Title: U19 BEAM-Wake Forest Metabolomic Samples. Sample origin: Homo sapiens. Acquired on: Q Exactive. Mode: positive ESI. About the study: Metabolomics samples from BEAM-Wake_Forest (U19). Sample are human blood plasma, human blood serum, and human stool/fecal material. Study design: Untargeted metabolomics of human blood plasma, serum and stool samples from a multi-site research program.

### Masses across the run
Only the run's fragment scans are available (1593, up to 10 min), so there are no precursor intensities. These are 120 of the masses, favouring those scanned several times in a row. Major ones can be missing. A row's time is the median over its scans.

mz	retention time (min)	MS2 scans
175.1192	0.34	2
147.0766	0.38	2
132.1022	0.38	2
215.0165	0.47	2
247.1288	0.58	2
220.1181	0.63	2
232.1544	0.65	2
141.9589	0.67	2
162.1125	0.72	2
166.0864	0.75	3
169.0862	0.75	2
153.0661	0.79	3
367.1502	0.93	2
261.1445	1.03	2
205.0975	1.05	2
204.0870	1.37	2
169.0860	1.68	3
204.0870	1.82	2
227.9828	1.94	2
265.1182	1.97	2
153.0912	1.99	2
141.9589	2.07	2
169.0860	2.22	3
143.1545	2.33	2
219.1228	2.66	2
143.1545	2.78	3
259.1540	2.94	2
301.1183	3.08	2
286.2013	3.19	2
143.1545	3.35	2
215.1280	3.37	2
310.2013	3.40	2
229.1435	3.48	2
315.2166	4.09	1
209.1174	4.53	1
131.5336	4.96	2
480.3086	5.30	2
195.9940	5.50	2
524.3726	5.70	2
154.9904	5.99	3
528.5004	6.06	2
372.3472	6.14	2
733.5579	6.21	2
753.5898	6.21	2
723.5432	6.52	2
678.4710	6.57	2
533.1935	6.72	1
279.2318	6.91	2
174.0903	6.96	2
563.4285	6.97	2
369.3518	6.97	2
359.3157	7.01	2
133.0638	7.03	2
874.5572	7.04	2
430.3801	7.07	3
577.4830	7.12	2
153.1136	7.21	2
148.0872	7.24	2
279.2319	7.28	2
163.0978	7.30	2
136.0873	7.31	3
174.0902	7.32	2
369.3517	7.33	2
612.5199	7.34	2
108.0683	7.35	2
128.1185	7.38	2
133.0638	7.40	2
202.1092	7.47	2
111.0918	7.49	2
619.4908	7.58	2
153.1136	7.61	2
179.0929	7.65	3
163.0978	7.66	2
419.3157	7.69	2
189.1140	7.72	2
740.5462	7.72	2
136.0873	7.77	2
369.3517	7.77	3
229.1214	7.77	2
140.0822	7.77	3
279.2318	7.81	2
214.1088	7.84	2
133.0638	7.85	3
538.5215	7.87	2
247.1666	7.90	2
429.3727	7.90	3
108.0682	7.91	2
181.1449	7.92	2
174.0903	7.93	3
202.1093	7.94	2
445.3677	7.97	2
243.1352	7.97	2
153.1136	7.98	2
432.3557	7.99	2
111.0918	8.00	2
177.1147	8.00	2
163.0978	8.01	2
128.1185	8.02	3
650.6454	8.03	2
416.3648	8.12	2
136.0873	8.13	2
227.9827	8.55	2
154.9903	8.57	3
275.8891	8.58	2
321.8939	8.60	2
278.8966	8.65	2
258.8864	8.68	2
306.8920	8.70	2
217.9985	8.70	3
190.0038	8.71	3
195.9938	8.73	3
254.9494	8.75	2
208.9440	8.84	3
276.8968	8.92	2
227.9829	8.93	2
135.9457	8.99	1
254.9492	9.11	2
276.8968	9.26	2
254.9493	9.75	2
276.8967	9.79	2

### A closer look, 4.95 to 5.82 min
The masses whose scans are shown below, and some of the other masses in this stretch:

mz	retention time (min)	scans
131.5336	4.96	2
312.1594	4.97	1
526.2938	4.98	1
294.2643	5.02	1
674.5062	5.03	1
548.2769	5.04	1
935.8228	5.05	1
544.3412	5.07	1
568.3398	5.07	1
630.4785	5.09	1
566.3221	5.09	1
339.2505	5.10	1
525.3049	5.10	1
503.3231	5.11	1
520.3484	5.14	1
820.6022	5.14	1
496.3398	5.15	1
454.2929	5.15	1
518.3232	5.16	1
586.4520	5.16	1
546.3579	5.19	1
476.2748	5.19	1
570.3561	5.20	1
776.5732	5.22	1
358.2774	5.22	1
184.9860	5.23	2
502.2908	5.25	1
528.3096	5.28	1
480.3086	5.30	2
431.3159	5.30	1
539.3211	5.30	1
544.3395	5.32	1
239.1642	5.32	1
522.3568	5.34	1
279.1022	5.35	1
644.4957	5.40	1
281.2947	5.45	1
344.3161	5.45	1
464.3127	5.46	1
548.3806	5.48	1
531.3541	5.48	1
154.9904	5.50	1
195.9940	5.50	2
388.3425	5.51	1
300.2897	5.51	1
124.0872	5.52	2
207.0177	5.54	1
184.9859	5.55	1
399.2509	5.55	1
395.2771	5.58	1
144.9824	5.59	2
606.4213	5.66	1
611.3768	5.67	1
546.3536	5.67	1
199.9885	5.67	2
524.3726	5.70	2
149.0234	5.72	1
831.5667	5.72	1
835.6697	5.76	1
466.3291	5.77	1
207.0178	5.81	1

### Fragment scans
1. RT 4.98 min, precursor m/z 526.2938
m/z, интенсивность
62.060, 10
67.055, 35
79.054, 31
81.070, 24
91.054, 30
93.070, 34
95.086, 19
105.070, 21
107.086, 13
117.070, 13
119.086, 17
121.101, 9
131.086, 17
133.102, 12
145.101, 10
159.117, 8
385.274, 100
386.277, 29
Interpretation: Level 3: LPE 22:6 | C27H44NO7P | [M+H]+. The chain is known only by its carbons and double bonds.
Assigned peaks:
  62.060: C2H8NO+
  67.055: C5H7+
  79.054: C6H7+
  81.070: C6H9+
  91.054: C7H7+
  93.070: C7H9+
  95.086: C7H11+
  105.070: C8H9+
  107.086: C8H11+
  117.070: C9H9+
  119.086: C9H11+
  121.101: C9H13+
  131.086: C10H11+
  133.102: C10H13+
  145.101: C11H13+
  159.117: C12H15+
  385.274: C25H37O3+

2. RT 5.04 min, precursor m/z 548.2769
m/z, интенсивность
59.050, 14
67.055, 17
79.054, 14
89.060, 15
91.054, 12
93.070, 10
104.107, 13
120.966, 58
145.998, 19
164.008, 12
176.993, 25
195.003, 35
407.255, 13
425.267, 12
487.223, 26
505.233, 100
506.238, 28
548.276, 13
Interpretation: Comes out with scan 1, and the two masses fit one molecule, C27H44NO7P, as [M+H]+ there and [M+Na]+ here. Probably LPE 22:6, C27H44NO7P, as [M+Na]+. (p = 0.74).
Assigned peaks:
  59.050: C3H7O+
  67.055: C5H7+
  79.054: C6H7+
  91.054: C7H7+
  93.070: C7H9+
  104.107: C5H14NO+
  145.998: C2H6NNaO3P+
  164.008: C2H8NNaO4P+
  176.993: C3H7NaO5P+
  195.003: C3H9NaO6P+
  407.255: C25H36NaO3+
  487.223: C25H37NaO6P+ (loss of C2H7NO)
  505.233: C25H39NaO7P+ (loss of C2H5N)
  548.276: precursor

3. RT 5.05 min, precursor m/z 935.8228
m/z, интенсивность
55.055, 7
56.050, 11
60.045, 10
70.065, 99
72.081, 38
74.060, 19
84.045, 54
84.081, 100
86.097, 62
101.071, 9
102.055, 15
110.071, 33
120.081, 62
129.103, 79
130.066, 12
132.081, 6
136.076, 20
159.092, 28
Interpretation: By mass alone: 159.092 C10H11N2+, 136.076 C8H10NO+, 132.081 C9H10N+, 130.066 C9H8N+, 129.103 C6H13N2O+, 120.081 C8H10N+, 110.071 C5H8N3+, 102.055 C4H8NO2+, 101.071 C4H9N2O+, 86.097 C5H12N+, 84.081 C5H10N+, 84.045 C4H6NO+, 74.060 C3H8NO+, 72.081 C4H10N+, 70.065 C4H8N+, 60.045 C2H6NO+, 56.050 C3H6N+, 55.055 C4H7+. No confident formula. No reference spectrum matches.

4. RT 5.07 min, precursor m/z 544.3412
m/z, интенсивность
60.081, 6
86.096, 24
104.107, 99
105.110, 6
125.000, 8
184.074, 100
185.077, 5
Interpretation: Level 3: LPC 20:4 | C28H50NO7P | [M+H]+.
Assigned peaks:
  60.081: C3H10N+
  86.096: C5H12N+
  104.107: C5H14NO+
  125.000: C2H6O4P+
  184.074: C5H15NO4P+

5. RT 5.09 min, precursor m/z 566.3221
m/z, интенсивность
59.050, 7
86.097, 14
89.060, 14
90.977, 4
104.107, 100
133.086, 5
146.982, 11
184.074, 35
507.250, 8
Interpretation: Elutes with scan 4, and the two masses fit one molecule, C28H50NO7P, as [M+H]+ there and [M+Na]+ here. The ion is then C28H50NNaO7P+.
Assigned peaks:
  59.050: C3H7O+
  86.097: C5H12N+
  104.107: C5H14NO+
  146.982: C2H5NaO4P+
  507.250: C25H41NaO7P+ (loss of C3H9N)

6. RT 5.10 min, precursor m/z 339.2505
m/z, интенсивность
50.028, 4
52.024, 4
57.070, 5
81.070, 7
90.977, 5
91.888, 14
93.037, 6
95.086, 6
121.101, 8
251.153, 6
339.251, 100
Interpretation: Ion formula C18H36NaO4+; adduct and structure open. A better scan would help confirm this.

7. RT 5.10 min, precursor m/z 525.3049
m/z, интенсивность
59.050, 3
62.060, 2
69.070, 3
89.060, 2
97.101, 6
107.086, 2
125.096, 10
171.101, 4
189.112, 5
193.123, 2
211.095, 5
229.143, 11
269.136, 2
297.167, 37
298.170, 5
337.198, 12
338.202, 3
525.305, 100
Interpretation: Best ion formula, uncertain: C26H46NaO9+. This ion alone may not settle the call. (p = 0.69).
Assigned peaks:
  59.050: C3H7O+
  69.070: C5H9+
  89.060: C4H9O2+
  97.101: C7H13+
  107.086: C8H11+
  125.096: C8H13O+
  171.101: C9H15O3+
  189.112: C9H17O4+
  193.123: C12H17O2+
  211.095: C9H16NaO4+
  229.143: C12H21O4+
  269.136: C12H22NaO5+
  297.167: C14H26NaO5+
  337.198: C17H30NaO5+
  525.305: precursor

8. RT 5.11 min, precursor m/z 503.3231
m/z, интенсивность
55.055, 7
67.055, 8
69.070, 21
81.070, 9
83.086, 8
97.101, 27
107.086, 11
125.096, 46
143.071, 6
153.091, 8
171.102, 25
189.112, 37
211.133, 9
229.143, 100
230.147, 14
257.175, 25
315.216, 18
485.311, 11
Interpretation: Likely formula C26H46O9 ([M+H]+, ion C26H47O9+). (p = 0.79).
Assigned peaks:
  55.055: C4H7+
  67.055: C5H7+
  69.070: C5H9+
  81.070: C6H9+
  83.086: C6H11+
  97.101: C7H13+
  107.086: C8H11+
  125.096: C8H13O+
  143.071: C7H11O3+
  153.091: C9H13O2+
  171.102: C9H15O3+
  189.112: C9H17O4+
  211.133: C12H19O3+
  229.143: C12H21O4+
  257.175: C14H25O4+
  315.216: C17H31O5+
  485.311: C26H45O8+ (loss of H2O)

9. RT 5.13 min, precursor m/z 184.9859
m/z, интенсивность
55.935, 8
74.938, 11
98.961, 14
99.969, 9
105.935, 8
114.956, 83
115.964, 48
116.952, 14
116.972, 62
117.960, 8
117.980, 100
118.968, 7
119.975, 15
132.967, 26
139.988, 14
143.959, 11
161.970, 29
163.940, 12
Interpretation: Likely inorganic or metal-containing ion. (p = 0.80)

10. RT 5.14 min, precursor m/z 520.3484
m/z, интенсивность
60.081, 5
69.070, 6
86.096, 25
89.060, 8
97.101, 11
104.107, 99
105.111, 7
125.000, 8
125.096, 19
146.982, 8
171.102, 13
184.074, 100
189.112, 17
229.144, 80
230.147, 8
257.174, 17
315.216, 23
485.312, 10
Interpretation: Elutes with scan 8, and together they fit one molecule, C26H46O9, as [M+H]+ there and [M+NH4]+ here. Going by this scan only: By mass alone: 171.102 C9H15O3+, 125.096 C8H13O+, 104.107 C5H14NO+, 97.101 C7H13+, 89.060 C4H9O2+, 86.096 C5H12N+, 69.070 C5H9+, 60.081 C3H10N+. No confident formula. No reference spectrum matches.

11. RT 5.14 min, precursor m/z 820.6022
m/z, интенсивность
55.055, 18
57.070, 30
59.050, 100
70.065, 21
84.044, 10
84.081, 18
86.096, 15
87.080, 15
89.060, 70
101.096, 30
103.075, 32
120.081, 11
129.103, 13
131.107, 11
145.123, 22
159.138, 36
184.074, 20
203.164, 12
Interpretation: Best ion formula, uncertain: C40H86NO15+. (p = 0.58).
Assigned peaks:
  55.055: C4H7+
  57.070: C4H9+
  59.050: C3H7O+
  87.080: C5H11O+
  89.060: C4H9O2+
  101.096: C6H13O+
  103.075: C5H11O2+
  131.107: C7H15O2+
  145.123: C8H17O2+
  159.138: C9H19O2+
  203.164: C11H23O3+

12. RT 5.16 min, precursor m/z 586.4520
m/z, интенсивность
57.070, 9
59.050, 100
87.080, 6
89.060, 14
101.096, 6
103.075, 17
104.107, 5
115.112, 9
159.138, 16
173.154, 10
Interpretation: Likely formula C29H60O10 ([M+NH4]+, ion C29H64NO10+). (p = 0.90). Likely class: Organooxygen compounds.
Assigned peaks:
  57.070: C4H9+
  59.050: C3H7O+
  87.080: C5H11O+
  89.060: C4H9O2+
  101.096: C6H13O+
  103.075: C5H11O2+
  115.112: C7H15O+
  159.138: C9H19O2+
  173.154: C10H21O2+

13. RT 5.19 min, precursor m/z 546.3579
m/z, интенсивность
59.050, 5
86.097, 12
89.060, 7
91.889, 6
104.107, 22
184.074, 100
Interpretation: Likely formula C28H52NO7P ([M+H]+, ion C28H53NO7P+). (p = 0.74).
Assigned peaks:
  59.050: C3H7O+
  86.097: C5H12N+
  104.107: C5H14NO+
  184.074: C5H15NO4P+

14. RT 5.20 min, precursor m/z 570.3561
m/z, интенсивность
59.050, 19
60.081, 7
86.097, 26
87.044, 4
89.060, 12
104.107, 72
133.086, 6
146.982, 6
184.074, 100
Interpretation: Likely formula C30H52NO7P ([M+H]+, ion C30H53NO7P+). (p = 0.84). Likely class: Glycerophospholipids.
Assigned peaks:
  59.050: C3H7O+
  60.081: C3H10N+
  86.097: C5H12N+
  87.044: C4H7O2+
  104.107: C5H14NO+
  184.074: C5H15NO4P+

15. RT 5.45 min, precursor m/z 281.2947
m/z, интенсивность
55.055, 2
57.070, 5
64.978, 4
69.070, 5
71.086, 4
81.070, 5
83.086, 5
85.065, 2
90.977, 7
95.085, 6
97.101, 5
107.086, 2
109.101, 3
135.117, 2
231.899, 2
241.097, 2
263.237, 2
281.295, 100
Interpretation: By mass alone: 109.101 C8H13+, 97.101 C7H13+, 95.085 C7H11+, 83.086 C6H11+, 81.070 C6H9+, 71.086 C5H11+, 69.070 C5H9+, 57.070 C4H9+, 55.055 C4H7+. No confident formula. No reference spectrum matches.

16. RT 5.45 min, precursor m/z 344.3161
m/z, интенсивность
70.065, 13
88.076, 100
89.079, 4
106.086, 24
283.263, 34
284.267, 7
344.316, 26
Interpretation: [M+H]+ of C20H41NO3; a weak lead is N,N-bis(2-hydroxyethyl)hexadecanamide, CCCCCCCCCCCCCCCC(=O)N(CCO)CCO or something close to it. (p = 0.66). Likely class: Fatty Acyls.
Assigned peaks:
  70.065: C4H8N+
  88.076: C4H10NO+
  106.086: C4H12NO2+
  283.263: C18H35O2+ (loss of C2H7NO)
  344.316: precursor

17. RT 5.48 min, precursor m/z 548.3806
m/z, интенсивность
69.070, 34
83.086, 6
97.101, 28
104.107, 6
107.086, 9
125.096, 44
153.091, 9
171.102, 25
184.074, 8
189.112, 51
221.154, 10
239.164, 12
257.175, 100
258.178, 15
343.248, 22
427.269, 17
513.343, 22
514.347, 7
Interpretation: Likely formula C28H50O9 ([M+NH4]+, ion C28H54NO9+). (p = 0.76).
Assigned peaks:
  69.070: C5H9+
  83.086: C6H11+
  97.101: C7H13+
  107.086: C8H11+
  125.096: C8H13O+
  153.091: C9H13O2+
  171.102: C9H15O3+
  189.112: C9H17O4+
  221.154: C14H21O2+
  239.164: C14H23O3+
  257.175: C14H25O4+
  343.248: C19H35O5+
  513.343: C28H49O8+ (loss of H2O + NH3)

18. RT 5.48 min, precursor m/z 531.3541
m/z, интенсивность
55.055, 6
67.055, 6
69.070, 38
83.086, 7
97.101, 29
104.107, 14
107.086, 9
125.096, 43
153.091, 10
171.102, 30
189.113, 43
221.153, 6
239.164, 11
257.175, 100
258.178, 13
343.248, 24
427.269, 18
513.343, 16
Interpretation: Comes out with scan 17, and the two masses fit one molecule, C28H50O9, as [M+NH4]+ there and [M+H]+ here. So this ion is probably C28H51O9+.
Candidates for C28H50O9 [M+H]+, with the chance of each:
  CC(C)(CO)COC(=O)CCCCCCCC(=O)OCC(C)(C)COC(=O)CCCCCCCC(=O)O (in silico), p=10%
  none of these, p=90%
Assigned peaks:
  55.055: C4H7+
  67.055: C5H7+
  69.070: C5H9+
  83.086: C6H11+
  97.101: C7H13+
  107.086: C8H11+
  125.096: C8H13O+
  153.091: C9H13O2+
  171.102: C9H15O3+
  189.113: C9H17O4+
  221.153: C14H21O2+
  239.164: C14H23O3+
  257.175: C14H25O4+
  343.248: C19H35O5+
  427.269: C23H39O7+
  513.343: C28H49O8+ (loss of H2O)

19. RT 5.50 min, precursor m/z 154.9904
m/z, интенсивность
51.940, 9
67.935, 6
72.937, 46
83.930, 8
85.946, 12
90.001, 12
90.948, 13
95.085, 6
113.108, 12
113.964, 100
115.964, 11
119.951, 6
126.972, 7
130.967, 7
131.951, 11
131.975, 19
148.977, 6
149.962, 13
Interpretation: Likely inorganic or metal-containing ion. (p = 0.80)

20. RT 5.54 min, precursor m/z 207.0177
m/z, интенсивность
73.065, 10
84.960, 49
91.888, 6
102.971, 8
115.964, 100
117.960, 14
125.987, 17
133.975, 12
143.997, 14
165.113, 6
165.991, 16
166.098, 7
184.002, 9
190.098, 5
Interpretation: Likely inorganic or metal-containing ion. (p = 0.80)

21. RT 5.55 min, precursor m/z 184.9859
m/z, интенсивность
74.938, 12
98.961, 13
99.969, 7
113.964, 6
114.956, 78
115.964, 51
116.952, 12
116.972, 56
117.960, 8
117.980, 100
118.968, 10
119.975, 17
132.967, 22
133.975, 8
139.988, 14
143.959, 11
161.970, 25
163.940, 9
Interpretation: Likely inorganic or metal-containing ion. (p = 0.80)

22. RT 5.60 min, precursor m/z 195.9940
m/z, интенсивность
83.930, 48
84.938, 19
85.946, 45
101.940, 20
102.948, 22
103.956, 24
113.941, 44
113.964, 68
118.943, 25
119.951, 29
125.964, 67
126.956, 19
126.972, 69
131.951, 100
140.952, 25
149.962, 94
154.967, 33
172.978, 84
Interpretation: Likely inorganic or metal-containing ion. (p = 0.80)

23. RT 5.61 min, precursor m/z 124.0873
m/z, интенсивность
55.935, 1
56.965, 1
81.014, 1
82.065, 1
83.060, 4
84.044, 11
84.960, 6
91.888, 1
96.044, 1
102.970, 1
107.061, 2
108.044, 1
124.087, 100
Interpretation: Best ion formula, uncertain: C6H10N3+. The call may need more than this one scan.

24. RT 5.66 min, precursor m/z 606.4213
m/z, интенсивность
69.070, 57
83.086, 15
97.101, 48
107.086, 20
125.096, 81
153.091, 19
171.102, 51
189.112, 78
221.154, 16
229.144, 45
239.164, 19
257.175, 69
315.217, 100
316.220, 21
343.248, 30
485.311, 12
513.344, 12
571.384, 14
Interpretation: Likely formula C31H56O10 ([M+NH4]+, ion C31H60NO10+). (p = 0.84).
Assigned peaks:
  69.070: C5H9+
  83.086: C6H11+
  97.101: C7H13+
  107.086: C8H11+
  125.096: C8H13O+
  153.091: C9H13O2+
  171.102: C9H15O3+
  189.112: C9H17O4+
  221.154: C14H21O2+
  229.144: C12H21O4+
  239.164: C14H23O3+
  257.175: C14H25O4+
  315.217: C17H31O5+
  343.248: C19H35O5+
  513.344: C28H49O8+
  571.384: C31H55O9+ (loss of H2O + NH3)

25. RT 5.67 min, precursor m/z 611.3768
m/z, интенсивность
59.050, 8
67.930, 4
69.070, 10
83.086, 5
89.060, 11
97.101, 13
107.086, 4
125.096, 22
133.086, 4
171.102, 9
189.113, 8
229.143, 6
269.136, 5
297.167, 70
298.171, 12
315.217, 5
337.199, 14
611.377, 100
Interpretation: Elutes with scan 24, and together they fit one molecule, C31H56O10, as [M+NH4]+ there and [M+Na]+ here. That would make the ion C31H56NaO10+.
Assigned peaks:
  59.050: C3H7O+
  69.070: C5H9+
  83.086: C6H11+
  89.060: C4H9O2+
  97.101: C7H13+
  107.086: C8H11+
  125.096: C8H13O+
  133.086: C6H13O3+
  171.102: C9H15O3+
  189.113: C9H17O4+
  229.143: C12H21O4+
  269.136: C12H22NaO5+
  297.167: C14H26NaO5+
  315.217: C17H31O5+
  337.199: C17H30NaO5+
  611.377: precursor

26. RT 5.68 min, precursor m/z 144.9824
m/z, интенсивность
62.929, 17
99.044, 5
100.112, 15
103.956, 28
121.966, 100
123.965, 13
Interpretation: Likely inorganic or metal-containing ion. (p = 0.80)

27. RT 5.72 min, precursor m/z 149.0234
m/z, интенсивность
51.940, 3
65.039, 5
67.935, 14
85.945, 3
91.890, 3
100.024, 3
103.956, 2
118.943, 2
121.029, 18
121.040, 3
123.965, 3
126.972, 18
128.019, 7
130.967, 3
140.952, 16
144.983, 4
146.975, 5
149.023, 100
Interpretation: Ion formula C8H5O3+; adduct and structure open.

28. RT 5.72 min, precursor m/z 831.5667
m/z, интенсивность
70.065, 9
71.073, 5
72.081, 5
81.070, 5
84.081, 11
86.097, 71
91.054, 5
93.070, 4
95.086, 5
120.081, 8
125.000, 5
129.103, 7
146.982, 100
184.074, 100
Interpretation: By mass alone: 129.103 C6H13N2O+, 120.081 C8H10N+, 95.086 C7H11+, 86.097 C5H12N+, 84.081 C5H10N+, 81.070 C6H9+, 72.081 C4H10N+, 70.065 C4H8N+. No confident formula. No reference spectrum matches.

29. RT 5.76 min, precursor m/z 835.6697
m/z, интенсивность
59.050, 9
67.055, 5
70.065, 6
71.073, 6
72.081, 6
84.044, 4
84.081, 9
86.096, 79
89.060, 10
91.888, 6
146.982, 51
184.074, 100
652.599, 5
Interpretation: Best ion formula, uncertain: C47H93N2NaO6P+. A better scan would help confirm this. (p = 0.73).
Assigned peaks:
  59.050: C3H7O+
  67.055: C5H7+
  70.065: C4H8N+
  72.081: C4H10N+
  84.044: C4H6NO+
  84.081: C5H10N+
  86.096: C5H12N+
  146.982: C2H5NaO4P+
  652.599: C42H79NNaO2+

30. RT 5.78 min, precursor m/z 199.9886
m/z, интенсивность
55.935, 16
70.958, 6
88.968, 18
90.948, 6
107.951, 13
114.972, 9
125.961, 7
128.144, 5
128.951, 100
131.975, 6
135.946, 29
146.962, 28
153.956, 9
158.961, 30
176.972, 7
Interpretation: Likely inorganic or metal-containing ion. (p = 0.80)

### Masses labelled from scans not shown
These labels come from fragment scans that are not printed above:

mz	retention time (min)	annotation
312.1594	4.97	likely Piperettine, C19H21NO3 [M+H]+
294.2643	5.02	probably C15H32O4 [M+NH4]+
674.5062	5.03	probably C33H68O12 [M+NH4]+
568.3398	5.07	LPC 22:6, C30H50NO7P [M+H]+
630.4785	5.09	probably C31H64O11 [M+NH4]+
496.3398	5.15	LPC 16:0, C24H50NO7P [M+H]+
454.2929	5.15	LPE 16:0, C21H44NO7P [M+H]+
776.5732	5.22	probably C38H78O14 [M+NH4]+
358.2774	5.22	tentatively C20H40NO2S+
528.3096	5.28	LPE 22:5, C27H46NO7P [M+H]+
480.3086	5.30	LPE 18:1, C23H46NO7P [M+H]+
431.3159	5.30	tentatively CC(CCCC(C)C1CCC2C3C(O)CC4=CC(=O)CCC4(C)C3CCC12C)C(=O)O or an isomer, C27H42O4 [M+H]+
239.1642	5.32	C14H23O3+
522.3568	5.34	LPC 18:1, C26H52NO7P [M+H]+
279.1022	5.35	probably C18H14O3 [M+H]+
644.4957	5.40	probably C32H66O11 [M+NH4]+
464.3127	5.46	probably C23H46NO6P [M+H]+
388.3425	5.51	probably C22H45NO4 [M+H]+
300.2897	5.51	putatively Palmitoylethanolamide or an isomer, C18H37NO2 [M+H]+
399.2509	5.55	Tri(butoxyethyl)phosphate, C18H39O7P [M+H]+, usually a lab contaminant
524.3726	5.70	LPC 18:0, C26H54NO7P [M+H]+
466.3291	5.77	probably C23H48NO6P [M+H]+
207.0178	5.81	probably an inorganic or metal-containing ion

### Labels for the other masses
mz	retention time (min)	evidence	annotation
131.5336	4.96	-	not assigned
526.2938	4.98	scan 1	LPE 22:6, C27H44NO7P [M+H]+
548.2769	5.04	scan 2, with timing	probably [M+Na]+ of the molecule that gives 526.2938 (LPE 22:6)
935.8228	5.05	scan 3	not assigned
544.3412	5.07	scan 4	LPC 20:4, C28H50NO7P [M+H]+
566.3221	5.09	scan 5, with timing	probably [M+Na]+ of the molecule that gives 544.3412 (LPC 20:4)
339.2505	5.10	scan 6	probably C18H36NaO4+
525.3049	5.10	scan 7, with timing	probably [M+Na]+ of the molecule that gives 503.3231 (C26H46O9)
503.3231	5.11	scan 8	probably C26H46O9 [M+H]+
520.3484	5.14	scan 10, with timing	probably [M+NH4]+ of the molecule that gives 503.3231 (C26H46O9)
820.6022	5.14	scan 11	tentatively C40H86NO15+
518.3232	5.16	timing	probably [M+Na]+ of the molecule that gives 496.3398 (LPC 16:0)
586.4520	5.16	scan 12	probably C29H60O10 [M+NH4]+
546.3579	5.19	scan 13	probably C28H52NO7P [M+H]+
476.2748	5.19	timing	probably [M+Na]+ of the molecule that gives 454.2929 (LPE 16:0)
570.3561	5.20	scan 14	probably C30H52NO7P [M+H]+
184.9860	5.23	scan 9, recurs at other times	probably an inorganic or metal-containing ion (perhaps background, or a peak's tail)
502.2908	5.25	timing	probably [M+Na]+ of the molecule that gives 480.3086 (LPE 18:1)
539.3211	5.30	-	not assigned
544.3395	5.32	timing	probably [M+Na]+ of the molecule that gives 522.3568 (LPC 18:1)
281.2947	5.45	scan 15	not assigned
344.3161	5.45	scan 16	tentatively N,N-bis(2-hydroxyethyl)hexadecanamide or an isomer, C20H41NO3 [M+H]+, usually a lab contaminant
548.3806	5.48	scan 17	probably C28H50O9 [M+NH4]+
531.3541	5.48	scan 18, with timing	probably [M+H]+ of the molecule that gives 548.3806 (C28H50O9)
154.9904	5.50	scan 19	probably an inorganic or metal-containing ion
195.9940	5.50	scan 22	probably an inorganic or metal-containing ion
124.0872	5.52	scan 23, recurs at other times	tentatively C6H10N3+ (perhaps background, or a peak's tail)
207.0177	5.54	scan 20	probably an inorganic or metal-containing ion
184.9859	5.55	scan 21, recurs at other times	probably an inorganic or metal-containing ion (perhaps background, or a peak's tail)
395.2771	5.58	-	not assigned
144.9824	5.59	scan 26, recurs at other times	probably an inorganic or metal-containing ion (perhaps background, or a peak's tail)
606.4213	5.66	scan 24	probably C31H56O10 [M+NH4]+
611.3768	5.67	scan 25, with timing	probably [M+Na]+ of the molecule that gives 606.4213 (C31H56O10)
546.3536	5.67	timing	probably [M+Na]+ of the molecule that gives 524.3726 (LPC 18:0)
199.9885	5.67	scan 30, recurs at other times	probably an inorganic or metal-containing ion (perhaps background, or a peak's tail)
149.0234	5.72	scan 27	probably C8H5O3+
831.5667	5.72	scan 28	not assigned
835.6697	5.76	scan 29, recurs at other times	tentatively C47H93N2NaO6P+ (perhaps background, or a peak's tail)

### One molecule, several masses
- At 4.98 min, 2 masses probably come from one molecule, LPE 22:6 (C27H44NO7P): 526.2938 [M+H]+ and 548.2769 [M+Na]+.
- At 5.07 min, 2 masses probably come from one molecule, LPC 20:4 (C28H50NO7P): 544.3412 [M+H]+ and 566.3221 [M+Na]+.
- At 5.11 min, 3 masses probably come from one molecule, C26H46O9: 503.3231 [M+H]+, 525.3049 [M+Na]+ and 520.3484 [M+NH4]+.
- At 5.15 min, 2 masses probably come from one molecule, LPC 16:0 (C24H50NO7P): 496.3398 [M+H]+ and 518.3232 [M+Na]+.
- At 5.15 min, 2 masses probably come from one molecule, LPE 16:0 (C21H44NO7P): 454.2929 [M+H]+ and 476.2748 [M+Na]+.
- At 5.30 min, 2 masses probably come from one molecule, LPE 18:1 (C23H46NO7P): 480.3086 [M+H]+ and 502.2908 [M+Na]+.
- At 5.34 min, 2 masses probably come from one molecule, LPC 18:1 (C26H52NO7P): 522.3568 [M+H]+ and 544.3395 [M+Na]+.
- At 5.48 min, 2 masses probably come from one molecule, C28H50O9: 548.3806 [M+NH4]+ and 531.3541 [M+H]+.
- At 5.66 min, 2 masses probably come from one molecule, C31H56O10: 606.4213 [M+NH4]+ and 611.3768 [M+Na]+.
- At 5.70 min, 2 masses probably come from one molecule, LPC 18:0 (C26H54NO7P): 524.3726 [M+H]+ and 546.3536 [M+Na]+.